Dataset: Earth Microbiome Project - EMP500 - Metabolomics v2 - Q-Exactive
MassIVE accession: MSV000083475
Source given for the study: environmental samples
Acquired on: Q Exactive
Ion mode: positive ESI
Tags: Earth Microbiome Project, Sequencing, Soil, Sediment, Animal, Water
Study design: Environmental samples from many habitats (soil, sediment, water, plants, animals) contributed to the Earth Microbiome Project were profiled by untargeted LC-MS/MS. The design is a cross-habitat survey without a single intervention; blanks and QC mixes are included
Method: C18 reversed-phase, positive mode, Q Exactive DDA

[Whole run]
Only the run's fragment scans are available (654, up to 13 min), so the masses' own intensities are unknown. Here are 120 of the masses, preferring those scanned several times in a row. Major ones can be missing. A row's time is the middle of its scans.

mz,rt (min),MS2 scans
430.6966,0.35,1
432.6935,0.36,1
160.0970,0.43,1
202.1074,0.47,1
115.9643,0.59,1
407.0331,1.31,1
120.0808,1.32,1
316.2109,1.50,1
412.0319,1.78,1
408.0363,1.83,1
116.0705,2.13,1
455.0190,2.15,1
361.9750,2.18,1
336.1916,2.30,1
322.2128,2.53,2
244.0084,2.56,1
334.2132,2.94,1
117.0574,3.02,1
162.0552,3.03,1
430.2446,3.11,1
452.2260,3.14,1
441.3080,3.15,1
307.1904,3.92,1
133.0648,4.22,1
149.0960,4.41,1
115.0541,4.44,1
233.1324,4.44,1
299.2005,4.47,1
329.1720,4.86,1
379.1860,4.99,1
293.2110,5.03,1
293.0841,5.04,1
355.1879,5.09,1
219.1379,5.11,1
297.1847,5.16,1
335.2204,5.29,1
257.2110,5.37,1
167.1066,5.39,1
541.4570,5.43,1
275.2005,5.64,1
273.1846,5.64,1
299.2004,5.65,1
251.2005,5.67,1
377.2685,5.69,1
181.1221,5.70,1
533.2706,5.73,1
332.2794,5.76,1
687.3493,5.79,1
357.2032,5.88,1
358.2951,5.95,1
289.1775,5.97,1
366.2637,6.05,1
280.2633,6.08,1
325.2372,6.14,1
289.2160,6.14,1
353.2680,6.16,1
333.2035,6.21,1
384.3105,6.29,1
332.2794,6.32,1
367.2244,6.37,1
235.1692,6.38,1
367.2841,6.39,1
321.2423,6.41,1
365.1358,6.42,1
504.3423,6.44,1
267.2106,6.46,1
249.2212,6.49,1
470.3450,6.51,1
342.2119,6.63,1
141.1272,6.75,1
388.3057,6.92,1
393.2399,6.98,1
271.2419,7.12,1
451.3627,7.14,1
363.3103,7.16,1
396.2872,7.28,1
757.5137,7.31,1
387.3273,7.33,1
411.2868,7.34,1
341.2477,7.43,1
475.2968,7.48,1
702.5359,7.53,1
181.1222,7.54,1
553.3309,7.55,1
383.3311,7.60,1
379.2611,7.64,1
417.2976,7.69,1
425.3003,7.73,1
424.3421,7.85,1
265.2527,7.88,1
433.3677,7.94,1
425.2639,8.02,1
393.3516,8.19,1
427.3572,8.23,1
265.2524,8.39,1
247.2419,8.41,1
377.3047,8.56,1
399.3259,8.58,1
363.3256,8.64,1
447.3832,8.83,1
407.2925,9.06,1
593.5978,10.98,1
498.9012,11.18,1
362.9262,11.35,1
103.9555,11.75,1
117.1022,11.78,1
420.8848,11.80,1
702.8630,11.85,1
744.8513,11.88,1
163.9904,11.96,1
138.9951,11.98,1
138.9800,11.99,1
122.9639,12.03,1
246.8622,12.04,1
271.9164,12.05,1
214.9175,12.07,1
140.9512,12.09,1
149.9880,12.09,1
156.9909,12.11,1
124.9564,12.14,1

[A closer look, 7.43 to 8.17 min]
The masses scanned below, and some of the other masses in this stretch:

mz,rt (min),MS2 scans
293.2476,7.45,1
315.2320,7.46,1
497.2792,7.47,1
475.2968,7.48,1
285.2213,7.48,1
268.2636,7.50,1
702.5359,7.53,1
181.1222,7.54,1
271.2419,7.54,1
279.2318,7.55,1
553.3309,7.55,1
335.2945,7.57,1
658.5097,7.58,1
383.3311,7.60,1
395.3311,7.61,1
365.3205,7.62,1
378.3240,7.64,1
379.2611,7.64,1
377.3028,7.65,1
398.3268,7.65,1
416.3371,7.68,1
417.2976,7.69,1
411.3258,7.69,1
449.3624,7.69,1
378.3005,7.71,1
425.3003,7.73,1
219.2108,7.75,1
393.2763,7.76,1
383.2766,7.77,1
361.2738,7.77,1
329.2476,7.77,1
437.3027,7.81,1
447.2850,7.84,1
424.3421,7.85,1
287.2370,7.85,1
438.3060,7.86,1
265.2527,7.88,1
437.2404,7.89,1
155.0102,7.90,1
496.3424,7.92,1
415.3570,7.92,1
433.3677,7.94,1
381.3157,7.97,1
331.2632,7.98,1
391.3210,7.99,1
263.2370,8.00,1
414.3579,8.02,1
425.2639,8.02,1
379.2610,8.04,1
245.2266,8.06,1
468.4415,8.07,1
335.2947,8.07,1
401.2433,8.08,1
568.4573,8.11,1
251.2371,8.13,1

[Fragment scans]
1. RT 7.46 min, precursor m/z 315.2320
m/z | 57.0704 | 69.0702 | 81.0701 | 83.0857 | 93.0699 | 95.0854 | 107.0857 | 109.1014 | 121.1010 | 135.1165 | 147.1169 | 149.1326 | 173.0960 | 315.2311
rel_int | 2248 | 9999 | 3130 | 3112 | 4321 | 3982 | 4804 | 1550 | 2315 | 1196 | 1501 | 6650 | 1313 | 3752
Composition C21H31O2+; not identified further.
Peaks: 315.2311: C21H31O2+ (precursor) | 173.0960: C12H13O+ | 149.1326: C11H17+ | 147.1169: C11H15+ | 135.1165: C10H15+ | 121.1010: C9H13+ | 109.1014: C8H13+ | 107.0857: C8H11+ | 95.0854: C7H11+ | 93.0699: C7H9+ | 83.0857: C6H11+ | 81.0701: C6H9+ | 69.0702: C5H9+ | 57.0704: C4H9+

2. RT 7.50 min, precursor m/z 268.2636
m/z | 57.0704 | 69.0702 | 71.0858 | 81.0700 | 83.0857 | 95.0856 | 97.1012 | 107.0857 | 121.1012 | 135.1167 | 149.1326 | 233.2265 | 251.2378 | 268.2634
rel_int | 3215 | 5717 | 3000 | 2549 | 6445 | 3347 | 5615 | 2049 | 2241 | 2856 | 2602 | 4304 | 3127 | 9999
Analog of FA 18:1 amide; mass difference -14.0157, -CH2. 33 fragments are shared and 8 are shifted. Ion C17H34NO+, neutral C17H33NO. Probably one CH2 fewer (demethylated form or lower homolog); the site is not known.
Peaks: 268.2634: C17H34NO+ (precursor) | 251.2378: C17H31O+ | 233.2265: C17H29+ | 135.1167: C10H15+ | 121.1012: C9H13+ | 107.0857: C8H11+ | 97.1012: C7H13+ | 95.0856: C7H11+ | 83.0857: C6H11+ | 81.0700: C6H9+ | 71.0858: C5H11+ | 69.0702: C5H9+ | 57.0704: C4H9+

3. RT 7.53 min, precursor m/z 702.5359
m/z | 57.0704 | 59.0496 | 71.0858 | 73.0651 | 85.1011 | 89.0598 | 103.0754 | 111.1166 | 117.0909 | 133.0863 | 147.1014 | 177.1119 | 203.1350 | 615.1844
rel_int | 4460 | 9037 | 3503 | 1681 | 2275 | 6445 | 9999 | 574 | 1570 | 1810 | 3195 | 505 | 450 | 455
Likely formula C35H72O12 ([M+NH4]+, ion C35H76NO12+). Class: Organooxygen compounds.
Peaks: 177.1119: C8H17O4+ | 147.1014: C7H15O3+ | 133.0863: C6H13O3+ | 117.0909: C6H13O2+ | 111.1166: C8H15+ | 103.0754: C5H11O2+ | 89.0598: C4H9O2+ | 85.1011: C6H13+ | 73.0651: C4H9O+ | 71.0858: C5H11+ | 59.0496: C3H7O+ | 57.0704: C4H9+
Possible structures for C35H72O12 [M+NH4]+ (probability): CCCCCCCCCCCCOCCOCCOCCOCCOCCOCCOCCOCCOCCOCCOCCOC 0.50 | not listed 0.50

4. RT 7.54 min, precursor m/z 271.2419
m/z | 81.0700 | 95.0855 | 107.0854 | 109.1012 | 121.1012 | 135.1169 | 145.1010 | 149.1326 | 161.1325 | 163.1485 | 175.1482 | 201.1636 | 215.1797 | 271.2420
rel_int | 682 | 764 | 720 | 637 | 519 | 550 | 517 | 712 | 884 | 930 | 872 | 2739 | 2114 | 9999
Composition C20H31+; not identified further.
Peaks: 271.2420: C20H31+ (precursor) | 215.1797: C16H23+ | 201.1636: C15H21+ | 175.1482: C13H19+ | 163.1485: C12H19+ | 161.1325: C12H17+ | 149.1326: C11H17+ | 145.1010: C11H13+ | 135.1169: C10H15+ | 121.1012: C9H13+ | 109.1012: C8H13+ | 107.0854: C8H11+ | 95.0855: C7H11+ | 81.0700: C6H9+

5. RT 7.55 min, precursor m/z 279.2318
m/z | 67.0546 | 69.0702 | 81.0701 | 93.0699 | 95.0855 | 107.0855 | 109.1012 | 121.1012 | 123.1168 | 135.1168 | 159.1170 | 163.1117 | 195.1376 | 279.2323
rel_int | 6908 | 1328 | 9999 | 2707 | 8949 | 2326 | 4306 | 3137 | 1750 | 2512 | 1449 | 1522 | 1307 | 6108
Composition C18H31O2+; not identified further. Class: Fatty Acyls.
Peaks: 279.2323: C18H31O2+ (precursor) | 195.1376: C12H19O2+ | 163.1117: C11H15O+ | 135.1168: C10H15+ | 123.1168: C9H15+ | 121.1012: C9H13+ | 109.1012: C8H13+ | 107.0855: C8H11+ | 95.0855: C7H11+ | 93.0699: C7H9+ | 81.0701: C6H9+ | 69.0702: C5H9+ | 67.0546: C5H7+

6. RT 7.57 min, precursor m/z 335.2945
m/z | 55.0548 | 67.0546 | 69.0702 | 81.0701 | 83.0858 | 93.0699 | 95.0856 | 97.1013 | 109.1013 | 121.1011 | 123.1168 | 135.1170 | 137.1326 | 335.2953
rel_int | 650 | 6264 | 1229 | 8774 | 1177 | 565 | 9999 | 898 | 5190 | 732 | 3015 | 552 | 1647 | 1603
Composition C22H39O2+; not identified further. Class: Fatty Acyls.
Peaks: 335.2953: C22H39O2+ (precursor) | 137.1326: C10H17+ | 135.1170: C10H15+ | 123.1168: C9H15+ | 121.1011: C9H13+ | 109.1013: C8H13+ | 97.1013: C7H13+ | 95.0856: C7H11+ | 93.0699: C7H9+ | 83.0858: C6H11+ | 81.0701: C6H9+ | 69.0702: C5H9+ | 67.0546: C5H7+ | 55.0548: C4H7+

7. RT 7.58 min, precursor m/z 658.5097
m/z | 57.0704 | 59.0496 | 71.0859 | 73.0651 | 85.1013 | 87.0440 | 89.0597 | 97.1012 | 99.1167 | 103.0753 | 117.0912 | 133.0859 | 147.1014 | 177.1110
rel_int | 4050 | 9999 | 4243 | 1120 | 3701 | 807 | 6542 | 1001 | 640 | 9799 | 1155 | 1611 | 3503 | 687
Likely formula C33H68O11 ([M+NH4]+, ion C33H72NO11+). Class: Organooxygen compounds.
Peaks: 147.1014: C7H15O3+ | 133.0859: C6H13O3+ | 117.0912: C6H13O2+ | 103.0753: C5H11O2+ | 99.1167: C7H15+ | 97.1012: C7H13+ | 89.0597: C4H9O2+ | 87.0440: C4H7O2+ | 85.1013: C6H13+ | 73.0651: C4H9O+ | 71.0859: C5H11+ | 59.0496: C3H7O+ | 57.0704: C4H9+
Possible structures for C33H68O11 [M+NH4]+ (probability): CCCCCCCCCCCCOCCOCCOCCOCCOCCOCCOCCOCCOCCOCCOC 0.50 | CCCCCCCCCCCCOCCOCCCOCCOCCOCCOCCOCCOCCOCCOCCO 0.07 | CCCCCCCCCCCCOCCOCCOCCOCCOCCOCCOCCOCCOCCOCCCO 0.03 | not listed 0.40

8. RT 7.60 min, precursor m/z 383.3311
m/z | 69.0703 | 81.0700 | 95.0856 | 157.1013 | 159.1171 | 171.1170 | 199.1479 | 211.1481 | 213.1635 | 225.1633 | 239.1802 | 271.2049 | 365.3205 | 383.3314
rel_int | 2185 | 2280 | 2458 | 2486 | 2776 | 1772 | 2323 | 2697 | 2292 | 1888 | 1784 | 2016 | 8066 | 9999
Composition C27H43O+; not identified further. Class: Steroids and steroid derivatives.
Peaks: 383.3314: C27H43O+ (precursor) | 365.3205: C27H41+ | 271.2049: C19H27O+ | 239.1802: C18H23+ | 225.1633: C17H21+ | 213.1635: C16H21+ | 211.1481: C16H19+ | 199.1479: C15H19+ | 171.1170: C13H15+ | 159.1171: C12H15+ | 157.1013: C12H13+ | 95.0856: C7H11+ | 81.0700: C6H9+ | 69.0703: C5H9+

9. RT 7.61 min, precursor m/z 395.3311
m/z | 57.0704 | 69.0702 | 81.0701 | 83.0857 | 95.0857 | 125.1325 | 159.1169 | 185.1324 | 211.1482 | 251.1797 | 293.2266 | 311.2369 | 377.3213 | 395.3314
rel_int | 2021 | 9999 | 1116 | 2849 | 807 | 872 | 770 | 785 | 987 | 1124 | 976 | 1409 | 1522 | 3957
Likely formula C28H42O ([M+H]+, ion C28H43O+). Class: Steroids and steroid derivatives.
Peaks: 395.3314: C28H43O+ (precursor) | 377.3213: C28H41+ | 311.2369: C22H31O+ | 293.2266: C22H29+ | 251.1797: C19H23+ | 211.1482: C16H19+ | 185.1324: C14H17+ | 159.1169: C12H15+ | 125.1325: C9H17+ | 95.0857: C7H11+ | 83.0857: C6H11+ | 81.0701: C6H9+ | 69.0702: C5H9+ | 57.0704: C4H9+
Possible structures (probability): CC(C)C(C)C=CC(C)C1CC=C2C3=C(CCC21C)C1(C)CCC(O)CC1=CC3 as [M+H]+ 0.22 | Cerevisterol, CC(C)C(C)C=CC(C)C1CCC2C3=CC(O)C4(O)CC(O)CCC4(C)C3CCC21C as [M+H-2H2O]+ 0.14 | not listed 0.64

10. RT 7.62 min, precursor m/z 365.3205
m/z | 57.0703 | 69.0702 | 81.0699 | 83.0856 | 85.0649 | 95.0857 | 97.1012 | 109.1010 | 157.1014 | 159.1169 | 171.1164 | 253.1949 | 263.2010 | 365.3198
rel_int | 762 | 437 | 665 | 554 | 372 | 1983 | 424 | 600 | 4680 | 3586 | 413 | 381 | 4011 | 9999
Composition C27H41+; not identified further. Another ion of the same compound would help confirm this.
Peaks: 365.3198: C27H41+ (precursor) | 253.1949: C19H25+ | 171.1164: C13H15+ | 159.1169: C12H15+ | 157.1014: C12H13+ | 109.1010: C8H13+ | 97.1012: C7H13+ | 95.0857: C7H11+ | 83.0856: C6H11+ | 81.0699: C6H9+ | 69.0702: C5H9+ | 57.0703: C4H9+

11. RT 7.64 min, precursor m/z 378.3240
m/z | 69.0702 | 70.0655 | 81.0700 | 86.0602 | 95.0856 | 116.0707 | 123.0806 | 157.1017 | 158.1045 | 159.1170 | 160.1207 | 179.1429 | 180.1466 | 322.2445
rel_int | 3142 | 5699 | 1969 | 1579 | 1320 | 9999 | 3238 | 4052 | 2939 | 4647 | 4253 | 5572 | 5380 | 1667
Small ions: 159.1170 C12H15+, 157.1017 C12H13+, 123.0806 C8H11O+, 116.0707 C5H10NO2+, 95.0856 C7H11+, 86.0602 C4H8NO+, 81.0700 C6H9+, 70.0655 C4H8N+, 69.0702 C5H9+.

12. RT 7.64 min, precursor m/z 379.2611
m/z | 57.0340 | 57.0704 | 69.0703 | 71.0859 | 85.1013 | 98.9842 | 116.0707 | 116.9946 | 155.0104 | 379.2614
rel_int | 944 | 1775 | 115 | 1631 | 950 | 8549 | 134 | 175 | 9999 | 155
Likely formula C19H39O5P ([M+H]+, ion C19H40O5P+).
Peaks: 379.2614: C19H40O5P+ (precursor) | 155.0104: C3H8O5P+ | 98.9842: H4O4P+ | 85.1013: C6H13+ | 71.0859: C5H11+ | 57.0704: C4H9+ | 57.0340: C3H5O+

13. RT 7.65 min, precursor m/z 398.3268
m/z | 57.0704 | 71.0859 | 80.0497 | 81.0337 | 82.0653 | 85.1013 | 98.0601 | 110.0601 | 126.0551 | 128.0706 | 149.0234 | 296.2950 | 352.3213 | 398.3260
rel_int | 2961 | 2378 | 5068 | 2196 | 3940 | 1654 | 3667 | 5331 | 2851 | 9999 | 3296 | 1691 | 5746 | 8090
Composition C23H44NO4+; not identified further. Another ion of the same compound would help confirm this.
Peaks: 398.3260: C23H44NO4+ (precursor) | 352.3213: C22H42NO2+ | 296.2950: C19H38NO+ | 128.0706: C6H10NO2+ | 126.0551: C6H8NO2+ | 110.0601: C6H8NO+ | 98.0601: C5H8NO+ | 85.1013: C6H13+ | 82.0653: C5H8N+ | 81.0337: C5H5O+ | 80.0497: C5H6N+ | 71.0859: C5H11+ | 57.0704: C4H9+

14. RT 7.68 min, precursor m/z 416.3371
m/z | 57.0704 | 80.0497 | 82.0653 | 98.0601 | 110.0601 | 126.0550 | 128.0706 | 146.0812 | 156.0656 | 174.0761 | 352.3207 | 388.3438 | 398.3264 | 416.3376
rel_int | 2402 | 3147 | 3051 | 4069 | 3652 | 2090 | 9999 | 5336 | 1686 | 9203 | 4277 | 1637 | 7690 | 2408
Composition C23H46NO5+; not identified further.
Peaks: 416.3376: C23H46NO5+ (precursor) | 398.3264: C23H44NO4+ | 352.3207: C22H42NO2+ | 174.0761: C7H12NO4+ | 156.0656: C7H10NO3+ | 146.0812: C6H12NO3+ | 128.0706: C6H10NO2+ | 126.0550: C6H8NO2+ | 110.0601: C6H8NO+ | 98.0601: C5H8NO+ | 82.0653: C5H8N+ | 80.0497: C5H6N+ | 57.0704: C4H9+

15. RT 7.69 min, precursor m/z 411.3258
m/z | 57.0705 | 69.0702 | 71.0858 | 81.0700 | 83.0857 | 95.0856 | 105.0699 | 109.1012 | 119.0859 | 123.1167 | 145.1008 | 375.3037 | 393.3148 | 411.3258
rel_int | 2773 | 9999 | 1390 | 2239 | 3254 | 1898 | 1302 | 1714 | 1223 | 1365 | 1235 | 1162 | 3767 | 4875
Composition C28H43O2+; not identified further. Class: Steroids and steroid derivatives.
Peaks: 411.3258: C28H43O2+ (precursor) | 393.3148: C28H41O+ | 375.3037: C28H39+ | 145.1008: C11H13+ | 123.1167: C9H15+ | 119.0859: C9H11+ | 109.1012: C8H13+ | 105.0699: C8H9+ | 95.0856: C7H11+ | 83.0857: C6H11+ | 81.0700: C6H9+ | 71.0858: C5H11+ | 69.0702: C5H9+ | 57.0705: C4H9+

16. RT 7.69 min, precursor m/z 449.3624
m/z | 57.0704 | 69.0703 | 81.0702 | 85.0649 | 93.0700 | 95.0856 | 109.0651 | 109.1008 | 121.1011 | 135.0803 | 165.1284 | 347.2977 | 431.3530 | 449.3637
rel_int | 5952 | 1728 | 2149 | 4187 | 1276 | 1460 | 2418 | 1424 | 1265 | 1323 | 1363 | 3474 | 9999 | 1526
Ion formula probably C28H49O4+.
Peaks: 449.3637: C28H49O4+ (precursor) | 431.3530: C28H47O3+ | 165.1284: C11H17O+ | 135.0803: C9H11O+ | 121.1011: C9H13+ | 109.1008: C8H13+ | 109.0651: C7H9O+ | 95.0856: C7H11+ | 93.0700: C7H9+ | 85.0649: C5H9O+ | 81.0702: C6H9+ | 69.0703: C5H9+ | 57.0704: C4H9+

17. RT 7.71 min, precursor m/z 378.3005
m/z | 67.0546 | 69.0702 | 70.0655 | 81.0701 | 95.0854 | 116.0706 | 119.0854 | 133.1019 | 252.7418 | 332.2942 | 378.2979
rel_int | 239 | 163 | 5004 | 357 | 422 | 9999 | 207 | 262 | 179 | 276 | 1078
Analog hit: 3-hydroxyhexadecanoyl proline | CCCCCCCCCCCCCC(O)CC(=O)N1CCCC1C(=O)O | [M+H-H2O]+ | delta +26.0157 | +C2H2. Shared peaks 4, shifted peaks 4. That gives C23H40NO3+. Probably C2H2 more (two carbons and a double bond); the site is not known.
Peaks: 378.2979: C23H40NO3+ (precursor) | 332.2942: C22H38NO+ | 133.1019: C10H13+ | 119.0854: C9H11+ | 116.0706: C5H10NO2+ | 95.0854: C7H11+ | 81.0701: C6H9+ | 70.0655: C4H8N+ | 69.0702: C5H9+ | 67.0546: C5H7+

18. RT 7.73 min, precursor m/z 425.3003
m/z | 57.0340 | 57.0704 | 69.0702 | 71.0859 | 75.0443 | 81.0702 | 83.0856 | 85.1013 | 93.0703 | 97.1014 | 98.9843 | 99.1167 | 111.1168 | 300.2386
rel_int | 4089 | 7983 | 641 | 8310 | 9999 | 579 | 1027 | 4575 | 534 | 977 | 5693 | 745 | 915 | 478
Small ions: 111.1168 C8H15+, 99.1167 C7H15+, 97.1014 C7H13+, 93.0703 C7H9+, 85.1013 C6H13+, 83.0856 C6H11+, 81.0702 C6H9+, 75.0443 C3H7O2+, 71.0859 C5H11+, 69.0702 C5H9+, 57.0340 C3H5O+.

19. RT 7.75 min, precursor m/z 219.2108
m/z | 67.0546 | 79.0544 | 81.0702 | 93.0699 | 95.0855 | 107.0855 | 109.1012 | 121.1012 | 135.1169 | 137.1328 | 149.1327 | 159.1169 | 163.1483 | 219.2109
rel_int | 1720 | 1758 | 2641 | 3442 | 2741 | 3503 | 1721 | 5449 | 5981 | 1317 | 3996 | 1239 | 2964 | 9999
Composition C16H27+; not identified further.
Peaks: 219.2109: C16H27+ (precursor) | 163.1483: C12H19+ | 149.1327: C11H17+ | 137.1328: C10H17+ | 135.1169: C10H15+ | 121.1012: C9H13+ | 109.1012: C8H13+ | 107.0855: C8H11+ | 95.0855: C7H11+ | 93.0699: C7H9+ | 81.0702: C6H9+ | 79.0544: C6H7+ | 67.0546: C5H7+

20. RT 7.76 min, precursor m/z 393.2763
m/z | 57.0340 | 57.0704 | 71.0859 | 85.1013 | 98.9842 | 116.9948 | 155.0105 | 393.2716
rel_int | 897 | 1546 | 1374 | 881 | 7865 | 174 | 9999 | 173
Composition C20H42O5P+; not identified further.
Peaks: 155.0105: C3H8O5P+ | 98.9842: H4O4P+ | 85.1013: C6H13+ | 71.0859: C5H11+ | 57.0704: C4H9+ | 57.0340: C3H5O+
Possible structures for C20H41O5P [M+H]+ (probability): CCCCCCCCCCCCCCCCCOCC1COP(=O)(O)O1 0.14 | CC(C)CCCCCCCCCCCCCCOCC1COP(=O)(O)O1 (in silico) 0.04 | not listed 0.82

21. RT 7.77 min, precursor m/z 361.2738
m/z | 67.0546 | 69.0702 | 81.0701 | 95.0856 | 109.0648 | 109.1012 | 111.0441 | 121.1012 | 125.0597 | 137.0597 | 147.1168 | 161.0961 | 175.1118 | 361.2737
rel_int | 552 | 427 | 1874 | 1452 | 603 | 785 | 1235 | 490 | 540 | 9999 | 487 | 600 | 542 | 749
Composition C23H37O3+; not identified further.
Peaks: 361.2737: C23H37O3+ (precursor) | 175.1118: C12H15O+ | 161.0961: C11H13O+ | 147.1168: C11H15+ | 137.0597: C8H9O2+ | 125.0597: C7H9O2+ | 121.1012: C9H13+ | 111.0441: C6H7O2+ | 109.1012: C8H13+ | 109.0648: C7H9O+ | 95.0856: C7H11+ | 81.0701: C6H9+ | 69.0702: C5H9+ | 67.0546: C5H7+

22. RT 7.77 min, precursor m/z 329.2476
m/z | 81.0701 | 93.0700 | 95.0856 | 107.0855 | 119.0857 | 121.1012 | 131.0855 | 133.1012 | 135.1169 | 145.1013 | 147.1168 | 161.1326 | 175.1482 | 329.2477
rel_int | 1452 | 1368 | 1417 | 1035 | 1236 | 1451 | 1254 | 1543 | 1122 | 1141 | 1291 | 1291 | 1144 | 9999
Composition C22H33O2+; not identified further. Class: Fatty Acyls.
Peaks: 329.2477: C22H33O2+ (precursor) | 175.1482: C13H19+ | 161.1326: C12H17+ | 147.1168: C11H15+ | 145.1013: C11H13+ | 135.1169: C10H15+ | 133.1012: C10H13+ | 131.0855: C10H11+ | 121.1012: C9H13+ | 119.0857: C9H11+ | 107.0855: C8H11+ | 95.0856: C7H11+ | 93.0700: C7H9+ | 81.0701: C6H9+

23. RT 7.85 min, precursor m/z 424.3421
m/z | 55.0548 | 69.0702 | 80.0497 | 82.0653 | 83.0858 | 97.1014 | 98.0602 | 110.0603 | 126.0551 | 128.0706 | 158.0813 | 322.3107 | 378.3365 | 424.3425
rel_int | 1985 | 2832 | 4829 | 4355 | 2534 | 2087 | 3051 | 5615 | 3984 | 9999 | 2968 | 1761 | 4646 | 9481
Composition C25H46NO4+; not identified further.
Peaks: 424.3425: C25H46NO4+ (precursor) | 378.3365: C24H44NO2+ | 322.3107: C21H40NO+ | 158.0813: C7H12NO3+ | 128.0706: C6H10NO2+ | 126.0551: C6H8NO2+ | 110.0603: C6H8NO+ | 98.0602: C5H8NO+ | 97.1014: C7H13+ | 83.0858: C6H11+ | 82.0653: C5H8N+ | 80.0497: C5H6N+ | 69.0702: C5H9+ | 55.0548: C4H7+

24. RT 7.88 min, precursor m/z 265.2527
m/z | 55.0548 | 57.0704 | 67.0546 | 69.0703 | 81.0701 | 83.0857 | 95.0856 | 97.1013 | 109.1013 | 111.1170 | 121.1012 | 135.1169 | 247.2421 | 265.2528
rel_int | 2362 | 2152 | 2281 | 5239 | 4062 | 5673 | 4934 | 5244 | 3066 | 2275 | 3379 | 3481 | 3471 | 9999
Composition C18H33O+; not identified further. Class: Fatty Acyls.
Peaks: 265.2528: C18H33O+ (precursor) | 247.2421: C18H31+ | 135.1169: C10H15+ | 121.1012: C9H13+ | 111.1170: C8H15+ | 109.1013: C8H13+ | 97.1013: C7H13+ | 95.0856: C7H11+ | 83.0857: C6H11+ | 81.0701: C6H9+ | 69.0703: C5H9+ | 67.0546: C5H7+ | 57.0704: C4H9+ | 55.0548: C4H7+

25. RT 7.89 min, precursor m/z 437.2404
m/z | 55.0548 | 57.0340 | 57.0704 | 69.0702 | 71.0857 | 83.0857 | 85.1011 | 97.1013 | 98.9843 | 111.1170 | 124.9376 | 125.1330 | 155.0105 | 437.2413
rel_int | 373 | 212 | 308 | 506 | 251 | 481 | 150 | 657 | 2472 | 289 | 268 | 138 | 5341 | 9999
Small ions: 111.1170 C8H15+, 97.1013 C7H13+, 83.0857 C6H11+, 69.0702 C5H9+, 57.0704 C4H9+.

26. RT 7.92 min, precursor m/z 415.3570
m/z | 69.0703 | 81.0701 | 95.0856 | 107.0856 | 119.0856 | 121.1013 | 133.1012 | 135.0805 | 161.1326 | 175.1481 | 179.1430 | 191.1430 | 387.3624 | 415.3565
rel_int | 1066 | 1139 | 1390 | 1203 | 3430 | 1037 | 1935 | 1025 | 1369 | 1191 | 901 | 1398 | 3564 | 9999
Composition C28H47O2+; not identified further.
Peaks: 415.3565: C28H47O2+ (precursor) | 387.3624: C27H47O+ | 191.1430: C13H19O+ | 179.1430: C12H19O+ | 175.1481: C13H19+ | 161.1326: C12H17+ | 135.0805: C9H11O+ | 133.1012: C10H13+ | 121.1013: C9H13+ | 119.0856: C9H11+ | 107.0856: C8H11+ | 95.0856: C7H11+ | 81.0701: C6H9+ | 69.0703: C5H9+

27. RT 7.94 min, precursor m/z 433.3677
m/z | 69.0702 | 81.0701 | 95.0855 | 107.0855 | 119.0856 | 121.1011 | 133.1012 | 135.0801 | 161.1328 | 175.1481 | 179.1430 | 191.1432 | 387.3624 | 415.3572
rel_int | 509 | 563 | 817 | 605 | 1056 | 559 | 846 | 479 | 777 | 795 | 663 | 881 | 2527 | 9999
Composition C28H49O3+; not identified further.
Peaks: 415.3572: C28H47O2+ | 387.3624: C27H47O+ | 191.1432: C13H19O+ | 179.1430: C12H19O+ | 175.1481: C13H19+ | 161.1328: C12H17+ | 135.0801: C9H11O+ | 133.1012: C10H13+ | 121.1011: C9H13+ | 119.0856: C9H11+ | 107.0855: C8H11+ | 95.0855: C7H11+ | 81.0701: C6H9+ | 69.0702: C5H9+

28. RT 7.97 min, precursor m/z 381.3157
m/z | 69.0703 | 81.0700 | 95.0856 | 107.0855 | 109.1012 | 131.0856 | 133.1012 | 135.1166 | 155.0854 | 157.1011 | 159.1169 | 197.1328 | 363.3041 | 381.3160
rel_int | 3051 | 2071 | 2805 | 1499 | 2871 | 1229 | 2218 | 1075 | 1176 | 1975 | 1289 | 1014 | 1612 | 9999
Ion formula probably C27H41O+. Class: Steroids and steroid derivatives.
Peaks: 381.3160: C27H41O+ (precursor) | 363.3041: C27H39+ | 197.1328: C15H17+ | 159.1169: C12H15+ | 157.1011: C12H13+ | 155.0854: C12H11+ | 135.1166: C10H15+ | 133.1012: C10H13+ | 131.0856: C10H11+ | 109.1012: C8H13+ | 107.0855: C8H11+ | 95.0856: C7H11+ | 81.0700: C6H9+ | 69.0703: C5H9+
Possible structures (probability): epoxy-7alpha-hydroxycholesterol, CC(CCC1OC1(C)C)C1CCC2C3C(O)C=C4CC(O)CCC4(C)C3CCC12C as [M+H-2H2O]+ 0.15 | Secalciferol, C=C1CCC(O)CC1=CC=C1CCCC2(C)C1CCC2C(C)CCC(O)C(C)(C)O as [M+H-2H2O]+ 0.08 | CCC(C=CC1(C)C2CCC3C4CC=C5CC(O)CCC56C(CC321)C46)C(C)C as [M+H]+ 0.08 | C=C(C)C=CCC(C)C1CCC2C3CC=C4CC(O)CCC4(C)C3=CCC12C as [M+H]+ 0.07 | Tacalcitol, C=C1C(=CC=C2CCCC3(C)C2CCC3C(C)CCC(O)C(C)C)CC(O)CC1O as [M+H-2H2O]+ 0.06 | not listed 0.56

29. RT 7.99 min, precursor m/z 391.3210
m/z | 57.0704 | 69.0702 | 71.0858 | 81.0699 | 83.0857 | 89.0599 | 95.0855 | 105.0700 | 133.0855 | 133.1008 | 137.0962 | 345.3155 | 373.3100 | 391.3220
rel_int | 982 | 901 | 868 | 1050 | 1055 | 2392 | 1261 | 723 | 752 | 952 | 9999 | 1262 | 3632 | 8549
Ion formula probably C25H43O3+.
Peaks: 391.3220: C25H43O3+ (precursor) | 373.3100: C25H41O2+ | 345.3155: C24H41O+ | 137.0962: C9H13O+ | 133.1008: C10H13+ | 105.0700: C8H9+ | 95.0855: C7H11+ | 83.0857: C6H11+ | 81.0699: C6H9+ | 71.0858: C5H11+ | 69.0702: C5H9+ | 57.0704: C4H9+

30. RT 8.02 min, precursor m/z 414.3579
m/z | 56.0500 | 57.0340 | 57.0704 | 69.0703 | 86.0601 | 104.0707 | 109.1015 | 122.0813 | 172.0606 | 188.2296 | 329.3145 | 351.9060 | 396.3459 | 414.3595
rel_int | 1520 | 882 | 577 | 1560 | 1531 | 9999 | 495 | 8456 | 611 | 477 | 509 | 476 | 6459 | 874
Composition C24H48NO4+; not identified further.
Peaks: 414.3595: C24H48NO4+ (precursor) | 122.0813: C4H12NO3+ | 109.1015: C8H13+ | 104.0707: C4H10NO2+ | 86.0601: C4H8NO+ | 69.0703: C5H9+ | 57.0704: C4H9+ | 57.0340: C3H5O+ | 56.0500: C3H6N+

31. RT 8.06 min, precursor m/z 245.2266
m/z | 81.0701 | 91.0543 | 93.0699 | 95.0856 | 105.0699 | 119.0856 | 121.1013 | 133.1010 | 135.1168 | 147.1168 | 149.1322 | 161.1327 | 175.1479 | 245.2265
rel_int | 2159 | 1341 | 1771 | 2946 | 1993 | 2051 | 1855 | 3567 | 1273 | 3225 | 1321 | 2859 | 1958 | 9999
Composition C18H29+; not identified further.
Peaks: 245.2265: C18H29+ (precursor) | 175.1479: C13H19+ | 161.1327: C12H17+ | 149.1322: C11H17+ | 147.1168: C11H15+ | 135.1168: C10H15+ | 133.1010: C10H13+ | 121.1013: C9H13+ | 119.0856: C9H11+ | 105.0699: C8H9+ | 95.0856: C7H11+ | 93.0699: C7H9+ | 91.0543: C7H7+ | 81.0701: C6H9+

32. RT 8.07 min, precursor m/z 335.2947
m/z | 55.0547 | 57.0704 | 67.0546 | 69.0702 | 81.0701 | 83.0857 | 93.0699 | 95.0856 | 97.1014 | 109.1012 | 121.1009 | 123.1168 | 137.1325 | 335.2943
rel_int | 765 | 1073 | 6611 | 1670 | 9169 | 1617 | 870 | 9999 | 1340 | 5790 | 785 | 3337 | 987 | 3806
Composition C22H39O2+; not identified further. Class: Fatty Acyls.
Peaks: 335.2943: C22H39O2+ (precursor) | 137.1325: C10H17+ | 123.1168: C9H15+ | 121.1009: C9H13+ | 109.1012: C8H13+ | 97.1014: C7H13+ | 95.0856: C7H11+ | 93.0699: C7H9+ | 83.0857: C6H11+ | 81.0701: C6H9+ | 69.0702: C5H9+ | 67.0546: C5H7+ | 57.0704: C4H9+ | 55.0547: C4H7+

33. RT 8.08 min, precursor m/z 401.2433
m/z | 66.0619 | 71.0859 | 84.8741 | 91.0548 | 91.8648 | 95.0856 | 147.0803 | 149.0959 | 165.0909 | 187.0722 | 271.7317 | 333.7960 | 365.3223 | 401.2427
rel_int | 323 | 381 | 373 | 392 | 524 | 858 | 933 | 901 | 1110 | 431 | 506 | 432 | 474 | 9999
Likely formula C19H39O5P ([M+Na]+, ion C19H39NaO5P+). Another ion of the same compound would help confirm this.
Peaks: 401.2427: C19H39NaO5P+ (precursor) | 165.0909: C10H13O2+ | 149.0959: C10H13O+ | 147.0803: C10H11O+ | 95.0856: C7H11+ | 91.0548: C7H7+ | 71.0859: C5H11+

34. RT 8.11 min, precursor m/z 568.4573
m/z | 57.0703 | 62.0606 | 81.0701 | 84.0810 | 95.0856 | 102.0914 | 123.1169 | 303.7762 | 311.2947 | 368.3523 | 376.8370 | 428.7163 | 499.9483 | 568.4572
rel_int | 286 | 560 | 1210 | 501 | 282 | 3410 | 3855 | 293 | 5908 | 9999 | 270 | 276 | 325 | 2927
Composition C33H62NO6+; not identified further.
Peaks: 568.4572: C33H62NO6+ (precursor) | 368.3523: C23H46NO2+ | 311.2947: C20H39O2+ | 123.1169: C9H15+ | 102.0914: C5H12NO+ | 84.0810: C5H10N+ | 81.0701: C6H9+ | 62.0606: C2H8NO+

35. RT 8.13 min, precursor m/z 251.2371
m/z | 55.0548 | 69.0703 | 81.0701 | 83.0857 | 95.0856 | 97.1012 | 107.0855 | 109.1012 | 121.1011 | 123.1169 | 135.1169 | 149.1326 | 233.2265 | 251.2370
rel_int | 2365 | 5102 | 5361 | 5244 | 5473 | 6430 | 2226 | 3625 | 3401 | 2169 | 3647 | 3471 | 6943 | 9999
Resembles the [M+H-H2O]+ spectrum of FA 18:1 (m/z 265.2526); the precursor differs by -CH2. 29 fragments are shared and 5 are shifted. Ion formula C17H31O+.
Peaks: 251.2370: C17H31O+ (precursor) | 233.2265: C17H29+ | 149.1326: C11H17+ | 135.1169: C10H15+ | 123.1169: C9H15+ | 121.1011: C9H13+ | 109.1012: C8H13+ | 107.0855: C8H11+ | 97.1012: C7H13+ | 95.0856: C7H11+ | 83.0857: C6H11+ | 81.0701: C6H9+ | 69.0703: C5H9+ | 55.0548: C4H7+

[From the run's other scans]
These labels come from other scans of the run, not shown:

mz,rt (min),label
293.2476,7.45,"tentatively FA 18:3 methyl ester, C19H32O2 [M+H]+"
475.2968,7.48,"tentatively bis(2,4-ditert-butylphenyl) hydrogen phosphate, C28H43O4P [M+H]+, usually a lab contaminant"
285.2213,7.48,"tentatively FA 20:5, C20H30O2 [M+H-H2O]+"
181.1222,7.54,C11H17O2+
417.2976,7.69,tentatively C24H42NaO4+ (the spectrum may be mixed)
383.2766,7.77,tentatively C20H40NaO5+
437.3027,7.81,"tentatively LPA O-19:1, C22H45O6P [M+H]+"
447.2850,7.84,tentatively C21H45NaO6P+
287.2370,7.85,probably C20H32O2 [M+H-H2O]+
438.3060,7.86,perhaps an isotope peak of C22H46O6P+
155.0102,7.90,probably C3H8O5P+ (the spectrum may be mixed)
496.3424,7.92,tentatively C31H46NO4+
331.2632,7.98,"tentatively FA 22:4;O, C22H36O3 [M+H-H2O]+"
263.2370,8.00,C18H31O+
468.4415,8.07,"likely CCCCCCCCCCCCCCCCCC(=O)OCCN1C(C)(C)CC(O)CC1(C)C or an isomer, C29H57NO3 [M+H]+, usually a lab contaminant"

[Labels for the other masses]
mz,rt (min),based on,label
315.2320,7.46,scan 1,C21H31O2+
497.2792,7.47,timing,"probably [M+Na]+ of the molecule that gives 475.2968 (C28H43O4P), usually a lab contaminant"
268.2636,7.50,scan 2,C17H34NO+
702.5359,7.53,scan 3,probably C35H72O12 [M+NH4]+
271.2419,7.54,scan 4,C20H31+
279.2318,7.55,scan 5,C18H31O2+
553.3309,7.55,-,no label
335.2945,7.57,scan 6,C22H39O2+
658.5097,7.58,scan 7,probably C33H68O11 [M+NH4]+
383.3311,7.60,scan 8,C27H43O+
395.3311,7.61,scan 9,probably C28H42O [M+H]+
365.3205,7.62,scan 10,probably C27H41+
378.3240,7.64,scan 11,no label
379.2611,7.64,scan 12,probably C19H39O5P [M+H]+
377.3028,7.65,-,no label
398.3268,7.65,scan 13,probably C23H44NO4+
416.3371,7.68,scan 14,C23H46NO5+
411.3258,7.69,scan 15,C28H43O2+
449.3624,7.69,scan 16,tentatively C28H49O4+
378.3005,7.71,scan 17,C23H40NO3+
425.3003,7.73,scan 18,no label
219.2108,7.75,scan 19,C16H27+
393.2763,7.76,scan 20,C20H42O5P+
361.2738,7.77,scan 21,C23H37O3+
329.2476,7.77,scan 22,C22H33O2+
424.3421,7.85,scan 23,C25H46NO4+
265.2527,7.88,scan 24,C18H33O+
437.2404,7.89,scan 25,no label
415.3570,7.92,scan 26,C28H47O2+
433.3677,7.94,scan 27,C28H49O3+
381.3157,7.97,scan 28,tentatively C27H41O+
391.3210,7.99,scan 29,tentatively C25H43O3+
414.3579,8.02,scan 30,C24H48NO4+
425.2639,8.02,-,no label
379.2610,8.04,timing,probably [M+H]+ of the molecule that gives 401.2433 (C19H39O5P)
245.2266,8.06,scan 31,C18H29+
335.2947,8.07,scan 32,C22H39O2+
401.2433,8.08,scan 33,probably C19H39O5P [M+Na]+
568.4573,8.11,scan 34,C33H62NO6+
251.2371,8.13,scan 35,C17H31O+

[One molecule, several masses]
- At 7.48 min, 2 masses probably come from one molecule, tentatively bis(2,4-ditert-butylphenyl) hydrogen phosphate (C28H43O4P), usually a lab contaminant: 475.2968 [M+H]+ and 497.2792 [M+Na]+.
- At 8.08 min, 2 masses probably come from one molecule, C19H39O5P: 401.2433 [M+Na]+ and 379.2610 [M+H]+.